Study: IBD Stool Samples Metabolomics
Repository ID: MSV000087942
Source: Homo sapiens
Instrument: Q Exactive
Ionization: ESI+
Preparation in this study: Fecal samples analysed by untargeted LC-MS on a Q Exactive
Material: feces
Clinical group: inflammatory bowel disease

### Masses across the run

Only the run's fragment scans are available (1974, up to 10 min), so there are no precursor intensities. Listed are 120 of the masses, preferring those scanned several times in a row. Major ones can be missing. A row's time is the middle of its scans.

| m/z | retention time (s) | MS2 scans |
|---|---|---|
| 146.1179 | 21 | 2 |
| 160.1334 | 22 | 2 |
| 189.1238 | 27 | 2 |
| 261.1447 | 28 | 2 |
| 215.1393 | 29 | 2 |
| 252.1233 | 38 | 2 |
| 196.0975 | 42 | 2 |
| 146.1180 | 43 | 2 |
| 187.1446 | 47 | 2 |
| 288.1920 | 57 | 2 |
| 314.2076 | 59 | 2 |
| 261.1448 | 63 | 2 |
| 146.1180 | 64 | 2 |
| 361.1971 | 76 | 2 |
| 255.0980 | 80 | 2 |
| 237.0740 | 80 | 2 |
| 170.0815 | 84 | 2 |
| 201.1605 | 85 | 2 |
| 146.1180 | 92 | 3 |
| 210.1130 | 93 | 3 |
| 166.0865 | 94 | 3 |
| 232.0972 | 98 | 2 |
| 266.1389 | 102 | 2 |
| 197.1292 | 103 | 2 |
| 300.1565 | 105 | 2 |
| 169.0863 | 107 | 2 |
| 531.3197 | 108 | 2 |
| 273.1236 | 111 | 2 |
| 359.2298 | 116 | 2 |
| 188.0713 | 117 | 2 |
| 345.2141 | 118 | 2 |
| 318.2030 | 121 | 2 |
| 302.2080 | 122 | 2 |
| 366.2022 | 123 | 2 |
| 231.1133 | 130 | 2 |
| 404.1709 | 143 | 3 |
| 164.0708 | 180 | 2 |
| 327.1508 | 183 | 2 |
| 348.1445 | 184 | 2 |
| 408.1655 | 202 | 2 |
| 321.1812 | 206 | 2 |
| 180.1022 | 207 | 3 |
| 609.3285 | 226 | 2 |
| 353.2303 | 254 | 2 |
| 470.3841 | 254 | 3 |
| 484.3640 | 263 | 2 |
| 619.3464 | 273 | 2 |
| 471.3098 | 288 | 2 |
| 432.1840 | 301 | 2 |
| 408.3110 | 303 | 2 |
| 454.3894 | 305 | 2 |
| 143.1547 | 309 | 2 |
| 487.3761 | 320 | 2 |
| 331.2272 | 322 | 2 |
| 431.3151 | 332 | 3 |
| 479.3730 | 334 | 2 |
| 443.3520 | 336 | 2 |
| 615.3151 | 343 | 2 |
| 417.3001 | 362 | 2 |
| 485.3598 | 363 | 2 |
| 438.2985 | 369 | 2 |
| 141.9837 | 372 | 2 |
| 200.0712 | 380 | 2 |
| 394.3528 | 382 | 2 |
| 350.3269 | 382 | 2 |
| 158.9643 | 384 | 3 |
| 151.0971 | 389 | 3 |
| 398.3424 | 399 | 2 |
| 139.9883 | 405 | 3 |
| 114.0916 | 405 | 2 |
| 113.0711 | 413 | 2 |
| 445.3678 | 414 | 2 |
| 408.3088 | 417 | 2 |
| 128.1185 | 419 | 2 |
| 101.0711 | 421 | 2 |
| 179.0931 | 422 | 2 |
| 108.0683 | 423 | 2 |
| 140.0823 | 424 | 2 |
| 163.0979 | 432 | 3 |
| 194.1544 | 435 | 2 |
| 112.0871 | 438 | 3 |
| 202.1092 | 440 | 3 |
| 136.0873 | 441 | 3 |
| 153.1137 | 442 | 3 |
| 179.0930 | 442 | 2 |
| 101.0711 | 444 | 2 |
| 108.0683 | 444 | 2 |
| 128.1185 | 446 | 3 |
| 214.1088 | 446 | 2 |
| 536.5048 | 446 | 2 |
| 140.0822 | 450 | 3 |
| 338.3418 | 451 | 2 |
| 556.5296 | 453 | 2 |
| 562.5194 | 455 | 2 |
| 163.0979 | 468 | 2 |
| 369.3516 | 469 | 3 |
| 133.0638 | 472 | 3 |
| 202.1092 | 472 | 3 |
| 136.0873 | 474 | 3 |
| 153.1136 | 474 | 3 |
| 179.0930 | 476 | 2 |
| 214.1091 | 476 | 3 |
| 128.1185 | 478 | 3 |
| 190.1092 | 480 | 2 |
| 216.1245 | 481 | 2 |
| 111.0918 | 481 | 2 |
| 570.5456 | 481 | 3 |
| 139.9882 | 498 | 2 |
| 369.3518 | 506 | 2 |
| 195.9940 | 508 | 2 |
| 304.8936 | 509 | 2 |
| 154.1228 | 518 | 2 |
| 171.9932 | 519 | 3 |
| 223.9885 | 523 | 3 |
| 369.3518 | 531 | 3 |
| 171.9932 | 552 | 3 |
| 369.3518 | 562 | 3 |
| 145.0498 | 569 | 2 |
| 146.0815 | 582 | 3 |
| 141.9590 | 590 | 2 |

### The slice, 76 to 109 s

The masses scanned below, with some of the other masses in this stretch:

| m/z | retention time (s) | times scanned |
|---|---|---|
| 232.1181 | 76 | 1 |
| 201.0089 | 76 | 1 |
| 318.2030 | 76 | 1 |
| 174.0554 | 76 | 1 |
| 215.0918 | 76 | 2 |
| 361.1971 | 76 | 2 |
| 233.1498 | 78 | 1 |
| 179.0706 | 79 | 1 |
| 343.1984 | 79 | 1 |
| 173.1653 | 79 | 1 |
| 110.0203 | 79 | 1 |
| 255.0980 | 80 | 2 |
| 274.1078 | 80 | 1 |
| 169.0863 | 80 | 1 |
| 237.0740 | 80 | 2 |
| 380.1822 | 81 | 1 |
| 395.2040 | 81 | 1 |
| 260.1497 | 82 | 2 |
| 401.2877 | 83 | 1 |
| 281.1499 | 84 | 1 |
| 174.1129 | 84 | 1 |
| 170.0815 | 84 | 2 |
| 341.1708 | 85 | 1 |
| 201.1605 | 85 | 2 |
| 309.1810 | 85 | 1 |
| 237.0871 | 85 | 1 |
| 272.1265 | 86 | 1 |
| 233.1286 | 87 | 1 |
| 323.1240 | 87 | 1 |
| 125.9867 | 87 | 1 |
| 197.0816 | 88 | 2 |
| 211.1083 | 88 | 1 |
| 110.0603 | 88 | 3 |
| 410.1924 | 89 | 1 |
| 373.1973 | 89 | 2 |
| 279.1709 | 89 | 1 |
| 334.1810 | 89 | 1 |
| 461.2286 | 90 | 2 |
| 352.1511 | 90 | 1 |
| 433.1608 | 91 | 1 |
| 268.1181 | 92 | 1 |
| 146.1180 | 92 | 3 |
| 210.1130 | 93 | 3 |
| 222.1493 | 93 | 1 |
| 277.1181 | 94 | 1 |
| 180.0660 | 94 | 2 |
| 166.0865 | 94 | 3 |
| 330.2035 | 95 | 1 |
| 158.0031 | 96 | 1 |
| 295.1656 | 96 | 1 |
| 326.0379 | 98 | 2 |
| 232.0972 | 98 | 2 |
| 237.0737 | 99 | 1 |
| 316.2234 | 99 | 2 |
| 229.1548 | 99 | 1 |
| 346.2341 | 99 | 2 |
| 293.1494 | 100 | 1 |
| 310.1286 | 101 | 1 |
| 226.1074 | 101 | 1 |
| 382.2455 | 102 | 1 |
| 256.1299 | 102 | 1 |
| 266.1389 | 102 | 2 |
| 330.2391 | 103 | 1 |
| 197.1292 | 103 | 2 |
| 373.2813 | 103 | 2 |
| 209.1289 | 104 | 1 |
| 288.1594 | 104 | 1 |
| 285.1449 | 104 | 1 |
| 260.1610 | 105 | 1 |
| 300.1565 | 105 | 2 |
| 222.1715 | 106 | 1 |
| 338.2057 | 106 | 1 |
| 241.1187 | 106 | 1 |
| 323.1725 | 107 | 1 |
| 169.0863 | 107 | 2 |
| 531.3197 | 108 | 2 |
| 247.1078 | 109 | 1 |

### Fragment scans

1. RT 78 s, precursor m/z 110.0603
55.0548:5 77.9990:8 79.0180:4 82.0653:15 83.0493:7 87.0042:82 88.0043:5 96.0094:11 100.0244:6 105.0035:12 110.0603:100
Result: The ion is C6H8NO+. Possibly formed in the source.

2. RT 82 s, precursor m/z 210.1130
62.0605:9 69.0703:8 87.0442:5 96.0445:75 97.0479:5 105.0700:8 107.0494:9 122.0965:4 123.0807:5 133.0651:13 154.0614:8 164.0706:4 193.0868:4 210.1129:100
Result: The ion is C11H16NO3+.
Fragment ions:
  62.0605 C2H8NO+ (C9H8O2 lost)
  69.0703 C5H9+ (C6H7NO3 lost)
  87.0442 C4H7O2+ (C7H9NO lost)
  96.0445 C5H6NO+ (C6H10O2 lost)
  105.0700 C8H9+ (C3H7NO3 lost)
  107.0494 C7H7O+ (C4H9NO2 lost)
  122.0965 C8H12N+ (C3H4O3 lost)
  123.0807 C8H11O+ (C3H5NO2 lost)
  133.0651 C9H9O+ (C2H7NO2 lost)
  164.0706 C9H10NO2+ (C2H6O lost)
  193.0868 C11H13O3+ (NH3 lost)
  210.1129 C11H16NO3+ (precursor)

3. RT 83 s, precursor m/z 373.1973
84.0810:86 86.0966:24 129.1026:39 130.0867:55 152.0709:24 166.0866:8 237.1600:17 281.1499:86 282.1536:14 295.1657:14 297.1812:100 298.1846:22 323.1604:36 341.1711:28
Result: Tentative composition C17H29N2O7+.
Fragment ions:
  84.0810 C5H10N+
  86.0966 C5H12N+
  129.1026 C6H13N2O+
  130.0867 C6H12NO2+
  152.0709 C8H10NO2+
  166.0866 C9H12NO2+
  237.1600 C13H21N2O2+ (C4H8O5 lost)
  281.1499 C14H21N2O4+ (C3H8O3 lost)
  295.1657 C15H23N2O4+ (C2H6O3 lost)
  297.1812 C15H25N2O4+ (C2H4O3 lost)
  323.1604 C16H23N2O5+
  341.1711 C16H25N2O6+ (CH4O lost)

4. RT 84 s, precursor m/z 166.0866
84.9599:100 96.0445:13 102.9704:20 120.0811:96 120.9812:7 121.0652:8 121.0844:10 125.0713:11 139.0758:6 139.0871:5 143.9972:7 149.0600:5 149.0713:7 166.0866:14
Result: The ion is C9H12NO2+. Some main peaks are unassigned, so the spectrum may be mixed.

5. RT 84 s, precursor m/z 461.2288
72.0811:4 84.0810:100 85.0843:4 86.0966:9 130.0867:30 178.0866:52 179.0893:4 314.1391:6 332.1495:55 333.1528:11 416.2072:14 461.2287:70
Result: Precursor loses CH3NO to 416.2072. Small ions: 130.0867 C6H12NO2+, 86.0966 C5H12N+, 84.0810 C5H10N+. Often a marker: 84.0810 (lysine or pipecolate immonium); isomers are possible. Tentative formulas, best first: C24H33N2O7+ 0.45. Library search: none.

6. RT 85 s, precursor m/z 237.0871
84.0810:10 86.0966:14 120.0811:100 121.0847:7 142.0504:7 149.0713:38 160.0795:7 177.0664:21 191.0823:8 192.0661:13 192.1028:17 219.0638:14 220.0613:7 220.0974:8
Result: The ion is C11H13N2O4+.
Fragment ions:
  84.0810 C5H10N+ (C6H3NO4 lost)
  120.0811 C8H10N+ (C3H3NO4 lost)
  142.0504 C6H8NO3+ (C5H5NO lost)
  149.0713 C8H9N2O+ (C3H4O3 lost)
  177.0664 C9H9N2O2+ (C2H4O2 lost)
  191.0823 C10H11N2O2+ (CH2O2 lost)
  192.0661 C10H10NO3+ (CH3NO lost)
  220.0613 C11H10NO4+ (NH3 lost)

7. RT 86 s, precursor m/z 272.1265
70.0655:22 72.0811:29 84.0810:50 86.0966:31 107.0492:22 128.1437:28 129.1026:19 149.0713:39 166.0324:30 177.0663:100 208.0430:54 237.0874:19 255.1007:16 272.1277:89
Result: Precursor loses NH3 to 255.1007. Small ions: 129.1026 C6H13N2O+, 128.1437 C8H18N+, 107.0492 C7H7O+, 86.0966 C5H12N+, 84.0810 C5H10N+, 72.0811 C4H10N+, 70.0655 C4H8N+. Often a marker: 86.0966 (leucine or isoleucine immonium), 84.0810 (lysine or pipecolate immonium), 70.0655 (proline immonium); isomers are possible. No confident formula. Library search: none.

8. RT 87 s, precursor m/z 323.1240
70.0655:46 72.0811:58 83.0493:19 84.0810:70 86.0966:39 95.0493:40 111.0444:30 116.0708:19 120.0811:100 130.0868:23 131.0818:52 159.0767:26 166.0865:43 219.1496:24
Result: Tentative formulas, best first: C15H19N2O6+ 0.75. The first would be C15H18N2O6 as [M+H]+. Under C15H19N2O6+: assigned product ions: 166.0865 C9H12NO2+, 159.0767 C6H11N2O3+, 131.0818 C5H11N2O2+, 130.0868 C6H12NO2+, 120.0811 C8H10N+, 116.0708 C5H10NO2+, 111.0444 C6H7O2+, 95.0493 C6H7O+, 86.0966 C5H12N+, 84.0810 C5H10N+, 83.0493 C5H7O+, 72.0811 C4H10N+, 70.0655 C4H8N+. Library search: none.

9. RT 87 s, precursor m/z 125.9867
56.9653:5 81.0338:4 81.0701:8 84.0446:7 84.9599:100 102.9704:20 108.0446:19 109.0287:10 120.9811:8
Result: Reads as calcium adduct ion (CaC3H4NO2+).

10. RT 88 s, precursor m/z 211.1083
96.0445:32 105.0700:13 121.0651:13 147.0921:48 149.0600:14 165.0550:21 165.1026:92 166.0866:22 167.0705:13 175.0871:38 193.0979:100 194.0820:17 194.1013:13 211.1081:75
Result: The ion is C10H15N2O3+.
Fragment ions:
  96.0445 C5H6NO+ (C5H9NO2 lost)
  105.0700 C8H9+ (C2H6N2O3 lost)
  121.0651 C8H9O+ (C2H6N2O2 lost)
  147.0921 C9H11N2+ (CH2O2 + H2O lost)
  149.0600 C9H9O2+ (CH6N2O lost)
  165.0550 C9H9O3+ (CH6N2 lost)
  165.1026 C9H13N2O+ (CH2O2 lost)
  166.0866 C9H12NO2+ (CH3NO lost)
  167.0705 C9H11O3+ (CH4N2 lost)
  175.0871 C10H11N2O+ (2 H2O lost)
  193.0979 C10H13N2O2+ (H2O lost)
  194.0820 C10H12NO3+ (NH3 lost)
  211.1081 C10H15N2O3+ (precursor)

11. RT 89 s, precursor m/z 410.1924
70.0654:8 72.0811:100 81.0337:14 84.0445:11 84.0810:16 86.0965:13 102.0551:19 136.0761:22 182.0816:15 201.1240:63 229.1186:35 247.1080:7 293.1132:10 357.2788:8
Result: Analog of Glu-Val-Phe (CC(C)C(NC(=O)C(N)CCC(=O)O)C(=O)NC(Cc1ccccc1)C(=O)O); mass difference +15.9949, +O. 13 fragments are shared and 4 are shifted. Formula C19H27N3O7, [M+H]+. The formula is firmer than the structure.
Fragment ions:
  70.0654 C4H8N+
  72.0811 C4H10N+
  84.0445 C4H6NO+
  84.0810 C5H10N+
  86.0965 C5H12N+
  102.0551 C4H8NO2+
  136.0761 C8H10NO+
  182.0816 C9H12NO3+
  201.1240 C9H17N2O3+
  229.1186 C10H17N2O4+ (C9H11NO3 lost)

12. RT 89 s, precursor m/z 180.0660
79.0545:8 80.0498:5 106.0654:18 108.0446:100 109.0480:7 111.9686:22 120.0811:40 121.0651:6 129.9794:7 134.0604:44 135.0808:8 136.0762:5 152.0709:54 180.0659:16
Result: The ion is C9H10NO3+.
Fragment ions:
  79.0545 C6H7+ (C3H3NO3 lost)
  80.0498 C5H6N+ (C4H4O3 lost)
  106.0654 C7H8N+ (C2H2O3 lost)
  108.0446 C6H6NO+ (C3H4O2 lost)
  121.0651 C8H9O+ (CHNO2 lost)
  134.0604 C8H8NO+ (CH2O2 lost)
  136.0762 C8H10NO+ (CO2 lost)
  152.0709 C8H10NO2+ (CO lost)
  180.0659 C9H10NO3+ (precursor)

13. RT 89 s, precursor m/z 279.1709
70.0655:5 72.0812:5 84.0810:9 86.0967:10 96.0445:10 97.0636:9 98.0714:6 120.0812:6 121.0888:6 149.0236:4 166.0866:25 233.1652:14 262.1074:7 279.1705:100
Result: The ion is C15H23N2O3+. Likely class: Carboxylic acids and derivatives.
Fragment ions:
  70.0655 C4H8N+
  72.0812 C4H10N+
  84.0810 C5H10N+ (C10H13NO3 lost)
  86.0967 C5H12N+ (C10H11NO3 lost)
  96.0445 C5H6NO+ (C10H17NO2 lost)
  120.0812 C8H10N+ (C7H13NO3 lost)
  121.0888 C8H11N+•
  149.0236 C8H5O3+ (C7H18N2 lost)
  166.0866 C9H12NO2+ (C6H11NO lost)
  233.1652 C14H21N2O+ (CH2O2 lost)
  279.1705 C15H23N2O3+ (precursor)

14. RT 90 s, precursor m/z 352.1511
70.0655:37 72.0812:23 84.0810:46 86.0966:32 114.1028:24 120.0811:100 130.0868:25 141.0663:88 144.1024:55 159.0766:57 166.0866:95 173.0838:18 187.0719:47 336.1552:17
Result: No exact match. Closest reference: Glu-Val-Phe, CC(C)C(NC(=O)C(N)CCC(=O)O)C(=O)NC(Cc1ccccc1)C(=O)O ([M+H]+ 394.1973), shifted by -42.0470 (-C3H6). (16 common, 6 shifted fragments) Likely C16H21N3O6, observed as [M+H]+. The formula is firmer than the structure.
Fragment ions:
  70.0655 C4H8N+
  72.0812 C4H10N+
  84.0810 C5H10N+
  86.0966 C5H12N+
  120.0811 C8H10N+
  141.0663 C6H9N2O2+
  159.0766 C6H11N2O3+ (C10H11NO3 lost)
  166.0866 C9H12NO2+ (C7H10N2O4 lost)
  187.0719 C7H11N2O4+ (C9H11NO2 lost)

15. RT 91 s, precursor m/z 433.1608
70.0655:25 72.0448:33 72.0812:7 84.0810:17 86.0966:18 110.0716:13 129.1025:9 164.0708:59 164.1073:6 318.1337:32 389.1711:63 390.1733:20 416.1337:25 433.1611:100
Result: Precursor loses NH3 to 416.1337, CO2 to 389.1711. Tentative formulas, best first: C21H25N2O8+ 0.90. Under C21H25N2O8+: assigned product ions: 416.1337 C21H22NO8+, 389.1711 C20H25N2O6+, 318.1337 C17H20NO5+, 164.1073 C10H14NO+, 164.0708 C9H10NO2+, 129.1025 C6H13N2O+, 86.0966 C5H12N+, 84.0810 C5H10N+, 72.0812 C4H10N+, 72.0448 C3H6NO+, 70.0655 C4H8N+. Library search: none.

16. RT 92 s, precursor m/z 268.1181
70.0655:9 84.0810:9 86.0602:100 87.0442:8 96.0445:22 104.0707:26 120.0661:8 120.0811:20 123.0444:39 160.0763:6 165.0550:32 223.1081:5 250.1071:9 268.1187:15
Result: C13H18NO5+; most likely C13H17NO5 as [M+H]+. No structure assigned. Likely class: Carboxylic acids and derivatives.
Fragment ions:
  70.0655 C4H8N+ (C9H10O5 lost)
  84.0810 C5H10N+ (C8H8O5 lost)
  86.0602 C4H8NO+ (C9H10O4 lost)
  87.0442 C4H7O2+ (C9H11NO3 lost)
  96.0445 C5H6NO+ (C8H12O4 lost)
  104.0707 C4H10NO2+ (C9H8O3 lost)
  120.0661 C4H10NO3+ (C9H8O2 lost)
  120.0811 C8H10N+ (C5H8O5 lost)
  123.0444 C7H7O2+ (C6H11NO3 lost)
  160.0763 C10H10NO+ (C3H8O4 lost)
  165.0550 C9H9O3+ (C4H9NO2 lost)
  250.1071 C13H16NO4+ (H2O lost)
  268.1187 C13H18NO5+ (precursor)
Chance of each structure for C13H17NO5 [M+H]+:
  O=C(O)CCCNC(=O)CCc1ccc(O)c(O)c1 (in silico), p=22%
  none of these, p=78%

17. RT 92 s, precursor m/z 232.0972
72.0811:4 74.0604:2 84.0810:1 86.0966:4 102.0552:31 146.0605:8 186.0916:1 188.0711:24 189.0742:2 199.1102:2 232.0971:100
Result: The ion is C13H14NO3+.
Fragment ions:
  74.0604 C3H8NO+ (C10H6O2 lost)
  84.0810 C5H10N+ (C8H4O3 lost)
  102.0552 C4H8NO2+ (C9H6O lost)
  146.0605 C9H8NO+ (C4H6O2 lost)
  186.0916 C12H12NO+ (CH2O2 lost)
  188.0711 C11H10NO2+ (C2H4O lost)
  232.0971 C13H14NO3+ (precursor)

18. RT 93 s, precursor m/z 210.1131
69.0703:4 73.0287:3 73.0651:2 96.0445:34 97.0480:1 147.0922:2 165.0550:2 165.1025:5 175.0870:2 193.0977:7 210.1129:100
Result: Tentative composition C11H16NO3+.
Fragment ions:
  69.0703 C5H9+ (C6H7NO3 lost)
  73.0287 C3H5O2+ (C8H11NO lost)
  73.0651 C4H9O+ (C7H7NO2 lost)
  96.0445 C5H6NO+ (C6H10O2 lost)
  165.0550 C9H9O3+ (C2H7N lost)
  210.1129 C11H16NO3+ (precursor)
Chance of each structure for C11H15NO3 [M+H]+:
  6-(4-oxo-1-pyridinyl)hexanoic acid, O=C(O)CCCCCn1ccc(=O)cc1, p=11%
  2-(3-hydroxypyridin-1-ium-1-yl)-4-methylpentanoate, CC(C)CC(C(=O)[O-])[n+]1cccc(O)c1, p=9%
  none of these, p=80%

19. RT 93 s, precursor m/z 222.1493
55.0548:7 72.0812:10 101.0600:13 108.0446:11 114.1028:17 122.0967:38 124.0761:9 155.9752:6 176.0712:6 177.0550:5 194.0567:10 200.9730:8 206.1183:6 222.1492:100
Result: Tentative composition C13H20NO2+.
Fragment ions:
  55.0548 C4H7+ (C9H13NO2 lost)
  72.0812 C4H10N+ (C9H10O2 lost)
  101.0600 C5H9O2+ (C8H11N lost)
  108.0446 C6H6NO+ (C7H14O lost)
  122.0967 C8H12N+ (C5H8O2 lost)
  124.0761 C7H10NO+ (C6H10O lost)
  206.1183 C12H16NO2+ (CH4 lost)
  222.1492 C13H20NO2+ (precursor)

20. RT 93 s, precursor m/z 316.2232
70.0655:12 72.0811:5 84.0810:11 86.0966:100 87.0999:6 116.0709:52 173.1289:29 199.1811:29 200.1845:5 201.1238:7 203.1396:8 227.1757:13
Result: C15H30N3O4+; most likely C15H29N3O4 as [M+H]+. No structure assigned.
Fragment ions:
  70.0655 C4H8N+
  72.0811 C4H10N+
  84.0810 C5H10N+
  86.0966 C5H12N+
  116.0709 C5H10NO2+
  173.1289 C8H17N2O2+ (C7H13NO2 lost)
  199.1811 C11H23N2O+ (C4H7NO3 lost)
  201.1238 C9H17N2O3+ (C6H13NO lost)
  203.1396 C9H19N2O3+ (C6H11NO lost)
  227.1757 C12H23N2O2+ (C3H7NO2 lost)

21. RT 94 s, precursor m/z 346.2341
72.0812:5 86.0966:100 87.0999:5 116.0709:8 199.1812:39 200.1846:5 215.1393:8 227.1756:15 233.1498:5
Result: Tentatively Leu-Leu-Thr, CC(C)CC(N)C(=O)NC(CC(C)C)C(=O)NC(C(=O)O)C(C)O or a related isomer (C16H31N3O5, [M+H]+). Likely class: Polypeptides.
Fragment ions:
  72.0812 C4H10N+
  86.0966 C5H12N+
  116.0709 C5H10NO2+
  199.1812 C11H23N2O+ (C5H9NO4 lost)
  215.1393 C10H19N2O3+ (C6H13NO2 lost)
  227.1756 C12H23N2O2+ (C4H9NO3 lost)
  233.1498 C10H21N2O4+ (C6H11NO lost)

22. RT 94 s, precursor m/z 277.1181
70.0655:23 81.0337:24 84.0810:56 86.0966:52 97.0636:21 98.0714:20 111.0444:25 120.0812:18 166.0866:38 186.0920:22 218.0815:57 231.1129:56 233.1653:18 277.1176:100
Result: Tentative composition C14H17N2O4+.
Fragment ions:
  70.0655 C4H8N+
  81.0337 C5H5O+ (C9H12N2O3 lost)
  84.0810 C5H10N+ (C9H7NO4 lost)
  86.0966 C5H12N+ (C9H5NO4 lost)
  111.0444 C6H7O2+ (C8H10N2O2 lost)
  120.0812 C8H10N+ (C6H7NO4 lost)
  166.0866 C9H12NO2+ (C5H5NO2 lost)
  186.0920 C12H12NO+ (C2H5NO3 lost)
  218.0815 C12H12NO3+ (C2H5NO lost)
  231.1129 C13H15N2O2+ (CH2O2 lost)
  277.1176 C14H17N2O4+ (precursor)

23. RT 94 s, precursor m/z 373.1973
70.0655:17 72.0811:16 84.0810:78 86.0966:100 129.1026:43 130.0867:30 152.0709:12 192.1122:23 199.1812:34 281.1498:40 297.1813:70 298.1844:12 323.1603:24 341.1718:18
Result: Tentative composition C17H29N2O7+.
Fragment ions:
  70.0655 C4H8N+
  72.0811 C4H10N+
  84.0810 C5H10N+
  86.0966 C5H12N+
  129.1026 C6H13N2O+
  130.0867 C6H12NO2+
  152.0709 C8H10NO2+
  199.1812 C11H23N2O+ (C6H6O6 lost)
  281.1498 C14H21N2O4+ (C3H8O3 lost)
  297.1813 C15H25N2O4+ (C2H4O3 lost)
  323.1603 C16H23N2O5+
  341.1718 C16H25N2O6+ (CH4O lost)

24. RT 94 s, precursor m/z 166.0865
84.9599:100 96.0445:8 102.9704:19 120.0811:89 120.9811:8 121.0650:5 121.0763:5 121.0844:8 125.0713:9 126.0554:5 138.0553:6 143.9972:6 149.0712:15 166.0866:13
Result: The ion is C9H12NO2+. Some main peaks are unassigned, so the spectrum may be mixed.

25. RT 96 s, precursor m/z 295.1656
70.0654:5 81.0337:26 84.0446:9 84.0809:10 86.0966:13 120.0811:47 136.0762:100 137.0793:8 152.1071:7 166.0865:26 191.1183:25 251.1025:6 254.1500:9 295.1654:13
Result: C15H22N2O4, [M+H]+: H-Tyr-Leu-OH or an isomer (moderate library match). CC(C)CC(NC(=O)C(N)Cc1ccc(O)cc1)C(=O)O. Class: Carboxylic acids and derivatives.
Fragment ions:
  70.0654 C4H8N+
  84.0446 C4H6NO+
  84.0809 C5H10N+
  86.0966 C5H12N+
  120.0811 C8H10N+ (C7H13NO4 lost)
  136.0762 C8H10NO+ (C7H13NO3 lost)
  166.0865 C9H12NO2+ (C6H11NO2 lost)
  295.1654 C15H23N2O4+ (precursor)

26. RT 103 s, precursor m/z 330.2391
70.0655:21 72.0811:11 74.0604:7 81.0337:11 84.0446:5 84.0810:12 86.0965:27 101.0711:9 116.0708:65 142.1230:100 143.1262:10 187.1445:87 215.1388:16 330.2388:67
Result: The ion is C16H32N3O4+.
Fragment ions:
  70.0655 C4H8N+
  72.0811 C4H10N+
  74.0604 C3H8NO+
  81.0337 C5H5O+
  84.0446 C4H6NO+
  84.0810 C5H10N+
  86.0965 C5H12N+
  101.0711 C4H9N2O+
  116.0708 C5H10NO2+
  142.1230 C8H16NO+ (C8H16N2O3 lost)
  187.1445 C9H19N2O2+ (C7H13NO2 lost)
  215.1388 C10H19N2O3+ (C6H13NO lost)
  330.2388 C16H32N3O4+ (precursor)

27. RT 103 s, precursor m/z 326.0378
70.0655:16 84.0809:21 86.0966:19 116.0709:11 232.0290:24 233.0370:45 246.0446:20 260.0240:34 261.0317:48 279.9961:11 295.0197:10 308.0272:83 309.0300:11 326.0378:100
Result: [M+H]+ of C11H11N5O3S2, probably Urothion, CSc1c(C(O)CO)sc2nc3nc(N)[nH]c(=O)c3nc12.
Fragment ions:
  70.0655 C4H8N+
  232.0290 C9H6N5OS+ (C2H6O2S lost)
  233.0370 C9H7N5OS+•
  246.0446 C10H8N5OS+ (CH4O2S lost)
  260.0240 C10H6N5O2S+
  261.0317 C10H7N5O2S+•
  279.9961 C9H6N5O2S2+ (C2H6O lost)
  295.0197 C10H9N5O2S2+•
  308.0272 C11H10N5O2S2+ (H2O lost)
  326.0378 C11H12N5O3S2+ (precursor)
Chance of each structure for C11H11N5O3S2 [M+H]+:
  Urothion, CSc1c(C(O)CO)sc2nc3nc(N)[nH]c(=O)c3nc12, p=76%
  none of these, p=24%

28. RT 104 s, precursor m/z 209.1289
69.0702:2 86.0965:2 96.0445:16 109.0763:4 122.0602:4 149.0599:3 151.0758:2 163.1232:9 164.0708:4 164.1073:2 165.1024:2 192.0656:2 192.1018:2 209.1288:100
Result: The ion is C11H17N2O2+. Likely class: Carboxylic acids and derivatives.
Fragment ions:
  69.0702 C5H9+ (C6H8N2O2 lost)
  86.0965 C5H12N+ (C6H5NO2 lost)
  96.0445 C5H6NO+ (C6H11NO lost)
  109.0763 C6H9N2+ (C5H8O2 lost)
  122.0602 C7H8NO+ (C4H9NO lost)
  149.0599 C9H9O2+ (C2H8N2 lost)
  151.0758 C9H11O2+ (C2H6N2 lost)
  163.1232 C10H15N2+ (CH2O2 lost)
  164.0708 C9H10NO2+ (C2H7N lost)
  164.1073 C10H14NO+ (CH3NO lost)
  165.1024 C9H13N2O+ (C2H4O lost)
  192.1018 C11H14NO2+ (NH3 lost)
  209.1288 C11H17N2O2+ (precursor)

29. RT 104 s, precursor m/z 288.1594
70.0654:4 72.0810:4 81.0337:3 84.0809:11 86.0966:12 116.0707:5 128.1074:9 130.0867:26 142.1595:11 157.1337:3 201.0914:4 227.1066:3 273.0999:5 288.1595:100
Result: C17H22NO3+; most likely C17H21NO3 as [M+H]+. No structure assigned.
Fragment ions:
  70.0654 C4H8N+
  72.0810 C4H10N+
  81.0337 C5H5O+
  84.0809 C5H10N+
  86.0966 C5H12N+
  116.0707 C5H10NO2+ (C12H12O lost)
  128.1074 C7H14NO+ (C10H8O2 lost)
  130.0867 C6H12NO2+ (C11H10O lost)
  201.0914 C13H13O2+ (C4H9NO lost)
  227.1066 C15H15O2+ (C2H7NO lost)
  288.1595 C17H22NO3+ (precursor)
Chance of each structure for C17H21NO3 [M+H]+:
  Nordihydrocodeine, COc1ccc2c3c1OC1C(O)CCC4C(C2)NCCC341, p=23%
  galanthamine, COc1ccc2c3c1OC1CC(O)C=CC31CCN(C)C2, p=16%
  none of these, p=61%

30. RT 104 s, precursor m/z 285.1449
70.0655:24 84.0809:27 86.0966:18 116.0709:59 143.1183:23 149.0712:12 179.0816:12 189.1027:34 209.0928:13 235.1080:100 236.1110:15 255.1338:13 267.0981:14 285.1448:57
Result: C13H21N2O5+; most likely C13H20N2O5 as [M+H]+. No structure assigned.
Fragment ions:
  70.0655 C4H8N+
  84.0809 C5H10N+
  86.0966 C5H12N+ (C8H9NO5 lost)
  116.0709 C5H10NO2+ (C8H11NO3 lost)
  143.1183 C7H15N2O+ (C6H6O4 lost)
  149.0712 C8H9N2O+ (C5H12O4 lost)
  179.0816 C9H11N2O2+ (C4H10O3 lost)
  189.1027 C11H13N2O+
  209.0928 C10H13N2O3+ (C3H8O2 lost)
  235.1080 C12H15N2O3+
  255.1338 C12H19N2O4+ (CH2O lost)
  285.1448 C13H21N2O5+ (precursor)

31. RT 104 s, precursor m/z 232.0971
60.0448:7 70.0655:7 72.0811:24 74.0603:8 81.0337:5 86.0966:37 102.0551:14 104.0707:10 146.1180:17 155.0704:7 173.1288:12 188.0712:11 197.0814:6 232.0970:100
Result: Tentative composition C13H14NO3+.

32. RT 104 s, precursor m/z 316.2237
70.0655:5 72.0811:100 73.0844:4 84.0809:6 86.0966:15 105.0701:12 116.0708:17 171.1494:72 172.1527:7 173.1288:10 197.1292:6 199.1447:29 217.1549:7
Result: Likely CC(C)C(N)C(=O)NC(C(=O)NC(C(=O)O)C(C)C)C(C)C or a close isomer (C15H29N3O4, [M+H]+). Likely class: Polypeptides.
Fragment ions:
  70.0655 C4H8N+
  72.0811 C4H10N+
  84.0809 C5H10N+
  86.0966 C5H12N+
  105.0701 C8H9+
  116.0708 C5H10NO2+
  171.1494 C9H19N2O+ (C6H11NO3 lost)
  173.1288 C8H17N2O2+ (C7H13NO2 lost)
  197.1292 C10H17N2O2+ (C5H13NO2 lost)
  199.1447 C10H19N2O2+ (C5H11NO2 lost)
  217.1549 C10H21N2O3+ (C5H9NO lost)

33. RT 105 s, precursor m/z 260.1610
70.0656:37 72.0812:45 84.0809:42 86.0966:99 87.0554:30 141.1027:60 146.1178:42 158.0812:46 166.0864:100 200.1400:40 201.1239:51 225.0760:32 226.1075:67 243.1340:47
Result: C11H22N3O4+; most likely C11H21N3O4 as [M+H]+. No structure assigned. Likely class: Carboxylic acids and derivatives.
Fragment ions:
  70.0656 C4H8N+ (C7H14N2O4 lost)
  72.0812 C4H10N+ (C7H12N2O4 lost)
  84.0809 C5H10N+ (C6H12N2O4 lost)
  86.0966 C5H12N+ (C6H10N2O4 lost)
  87.0554 C3H7N2O+ (C8H15NO3 lost)
  141.1027 C7H13N2O+ (C4H9NO3 lost)
  146.1178 C7H16NO2+ (C4H6N2O2 lost)
  158.0812 C7H12NO3+ (C4H10N2O lost)
  166.0864 C9H12NO2+
  200.1400 C9H18N3O2+ (C2H4O2 lost)
  201.1239 C9H17N2O3+ (C2H5NO lost)
  243.1340 C11H19N2O4+ (NH3 lost)
Chance of each structure for C11H21N3O4 [M+H]+:
  CCC(C)C(NC(=O)C(N)CC(N)=O)C(=O)OC (in silico), p=10%
  none of these, p=90%

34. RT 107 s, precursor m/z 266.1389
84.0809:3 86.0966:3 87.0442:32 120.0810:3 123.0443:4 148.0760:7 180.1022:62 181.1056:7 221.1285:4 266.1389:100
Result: The ion is C14H20NO4+.
Fragment ions:
  84.0809 C5H10N+ (C9H10O4 lost)
  86.0966 C5H12N+ (C9H8O4 lost)
  87.0442 C4H7O2+ (C10H13NO2 lost)
  120.0810 C8H10N+ (C6H10O4 lost)
  123.0443 C7H7O2+ (C7H13NO2 lost)
  148.0760 C9H10NO+ (C5H10O3 lost)
  180.1022 C10H14NO2+ (C4H6O2 lost)
  266.1389 C14H20NO4+ (precursor)

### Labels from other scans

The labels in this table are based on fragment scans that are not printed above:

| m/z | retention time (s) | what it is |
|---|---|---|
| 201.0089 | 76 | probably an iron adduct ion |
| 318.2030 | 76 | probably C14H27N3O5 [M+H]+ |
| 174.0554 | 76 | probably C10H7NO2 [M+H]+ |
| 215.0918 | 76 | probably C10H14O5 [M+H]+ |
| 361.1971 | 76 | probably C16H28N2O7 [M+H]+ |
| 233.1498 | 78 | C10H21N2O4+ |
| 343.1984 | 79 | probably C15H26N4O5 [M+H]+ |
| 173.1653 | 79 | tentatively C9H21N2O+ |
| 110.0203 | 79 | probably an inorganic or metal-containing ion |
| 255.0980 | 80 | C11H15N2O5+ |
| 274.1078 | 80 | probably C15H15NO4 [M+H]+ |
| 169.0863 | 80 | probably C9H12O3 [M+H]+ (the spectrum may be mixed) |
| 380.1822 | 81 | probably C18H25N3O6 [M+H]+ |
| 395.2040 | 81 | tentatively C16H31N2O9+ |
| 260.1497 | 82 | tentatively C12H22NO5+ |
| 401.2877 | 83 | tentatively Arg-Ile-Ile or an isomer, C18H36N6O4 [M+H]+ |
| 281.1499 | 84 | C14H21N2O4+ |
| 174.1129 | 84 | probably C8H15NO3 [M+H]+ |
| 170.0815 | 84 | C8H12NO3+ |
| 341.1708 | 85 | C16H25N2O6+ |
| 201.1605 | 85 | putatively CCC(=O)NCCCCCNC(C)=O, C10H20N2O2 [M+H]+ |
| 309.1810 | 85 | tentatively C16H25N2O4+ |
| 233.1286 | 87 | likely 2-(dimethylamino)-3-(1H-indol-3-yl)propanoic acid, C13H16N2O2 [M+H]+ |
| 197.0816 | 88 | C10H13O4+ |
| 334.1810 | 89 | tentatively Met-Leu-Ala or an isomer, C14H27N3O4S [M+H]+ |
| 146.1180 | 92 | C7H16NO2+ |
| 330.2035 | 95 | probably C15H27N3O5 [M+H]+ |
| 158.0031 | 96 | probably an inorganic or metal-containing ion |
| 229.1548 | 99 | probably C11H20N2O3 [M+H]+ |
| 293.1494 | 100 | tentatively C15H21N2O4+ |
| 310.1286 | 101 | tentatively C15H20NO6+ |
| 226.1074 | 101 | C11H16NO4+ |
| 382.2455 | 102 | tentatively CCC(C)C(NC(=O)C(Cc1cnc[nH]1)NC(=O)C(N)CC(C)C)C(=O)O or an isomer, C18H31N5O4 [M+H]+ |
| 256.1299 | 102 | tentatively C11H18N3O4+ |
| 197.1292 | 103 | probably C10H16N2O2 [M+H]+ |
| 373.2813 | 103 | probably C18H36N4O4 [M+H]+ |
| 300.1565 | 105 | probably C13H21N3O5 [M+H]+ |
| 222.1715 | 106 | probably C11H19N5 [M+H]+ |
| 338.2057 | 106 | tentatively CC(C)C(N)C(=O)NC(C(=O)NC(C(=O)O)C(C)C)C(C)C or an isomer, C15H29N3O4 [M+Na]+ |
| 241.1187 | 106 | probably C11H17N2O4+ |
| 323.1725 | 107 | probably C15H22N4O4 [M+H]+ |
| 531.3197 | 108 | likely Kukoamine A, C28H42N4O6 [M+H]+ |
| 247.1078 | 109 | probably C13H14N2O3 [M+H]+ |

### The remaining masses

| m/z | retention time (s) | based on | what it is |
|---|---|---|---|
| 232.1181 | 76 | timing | probably [M+NH4]+ of the molecule that gives 215.0918 (C10H14O5) |
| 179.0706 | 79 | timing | probably [M+H-2H2O]+ of the molecule that gives 215.0918 (C10H14O5) |
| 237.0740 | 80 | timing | probably [M+Na]+ of the molecule that gives 215.0918 (C10H14O5) |
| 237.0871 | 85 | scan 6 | C11H13N2O4+ |
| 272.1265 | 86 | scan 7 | unassigned |
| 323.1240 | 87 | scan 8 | unassigned |
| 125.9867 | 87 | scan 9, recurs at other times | probably a calcium adduct ion (perhaps background, or a peak's tail) |
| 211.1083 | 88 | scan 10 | C10H15N2O3+ |
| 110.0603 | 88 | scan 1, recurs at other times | probably C6H8NO+ (perhaps background, or a peak's tail) |
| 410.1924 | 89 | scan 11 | probably C19H27N3O7 [M+H]+ |
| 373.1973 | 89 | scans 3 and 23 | tentatively C17H29N2O7+ |
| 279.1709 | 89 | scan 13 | C15H23N2O3+ |
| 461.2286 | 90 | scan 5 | unassigned |
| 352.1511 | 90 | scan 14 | probably C16H21N3O6 [M+H]+ |
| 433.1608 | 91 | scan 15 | unassigned |
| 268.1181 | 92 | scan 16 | probably C13H17NO5 [M+H]+ |
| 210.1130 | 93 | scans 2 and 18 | C11H16NO3+ |
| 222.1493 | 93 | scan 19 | tentatively C13H20NO2+ |
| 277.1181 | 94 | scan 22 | tentatively C14H17N2O4+ |
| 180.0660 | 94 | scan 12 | C9H10NO3+ |
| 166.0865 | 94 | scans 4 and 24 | probably C9H12NO2+ (the spectrum may be mixed) |
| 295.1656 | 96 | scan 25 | tentatively H-Tyr-Leu-OH or an isomer, C15H22N2O4 [M+H]+ |
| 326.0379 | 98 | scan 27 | likely Urothion, C11H11N5O3S2 [M+H]+ |
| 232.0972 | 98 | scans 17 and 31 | C13H14NO3+ |
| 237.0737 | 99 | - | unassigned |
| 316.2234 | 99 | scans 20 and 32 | likely CC(C)C(N)C(=O)NC(C(=O)NC(C(=O)O)C(C)C)C(C)C or an isomer, C15H29N3O4 [M+H]+ |
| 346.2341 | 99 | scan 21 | tentatively Leu-Leu-Thr or an isomer, C16H31N3O5 [M+H]+ |
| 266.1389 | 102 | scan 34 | C14H20NO4+ |
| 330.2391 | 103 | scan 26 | C16H32N3O4+ |
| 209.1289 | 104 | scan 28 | C11H17N2O2+ |
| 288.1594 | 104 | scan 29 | probably C17H21NO3 [M+H]+ |
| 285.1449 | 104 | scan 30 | probably C13H20N2O5 [M+H]+ |
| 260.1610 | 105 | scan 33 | probably C11H21N3O4 [M+H]+ |
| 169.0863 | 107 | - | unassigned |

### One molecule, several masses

- At 76 s, 4 masses probably come from one molecule, C10H14O5: 215.0918 [M+H]+, 237.0740 [M+Na]+, 232.1181 [M+NH4]+ and 179.0706 [M+H-2H2O]+.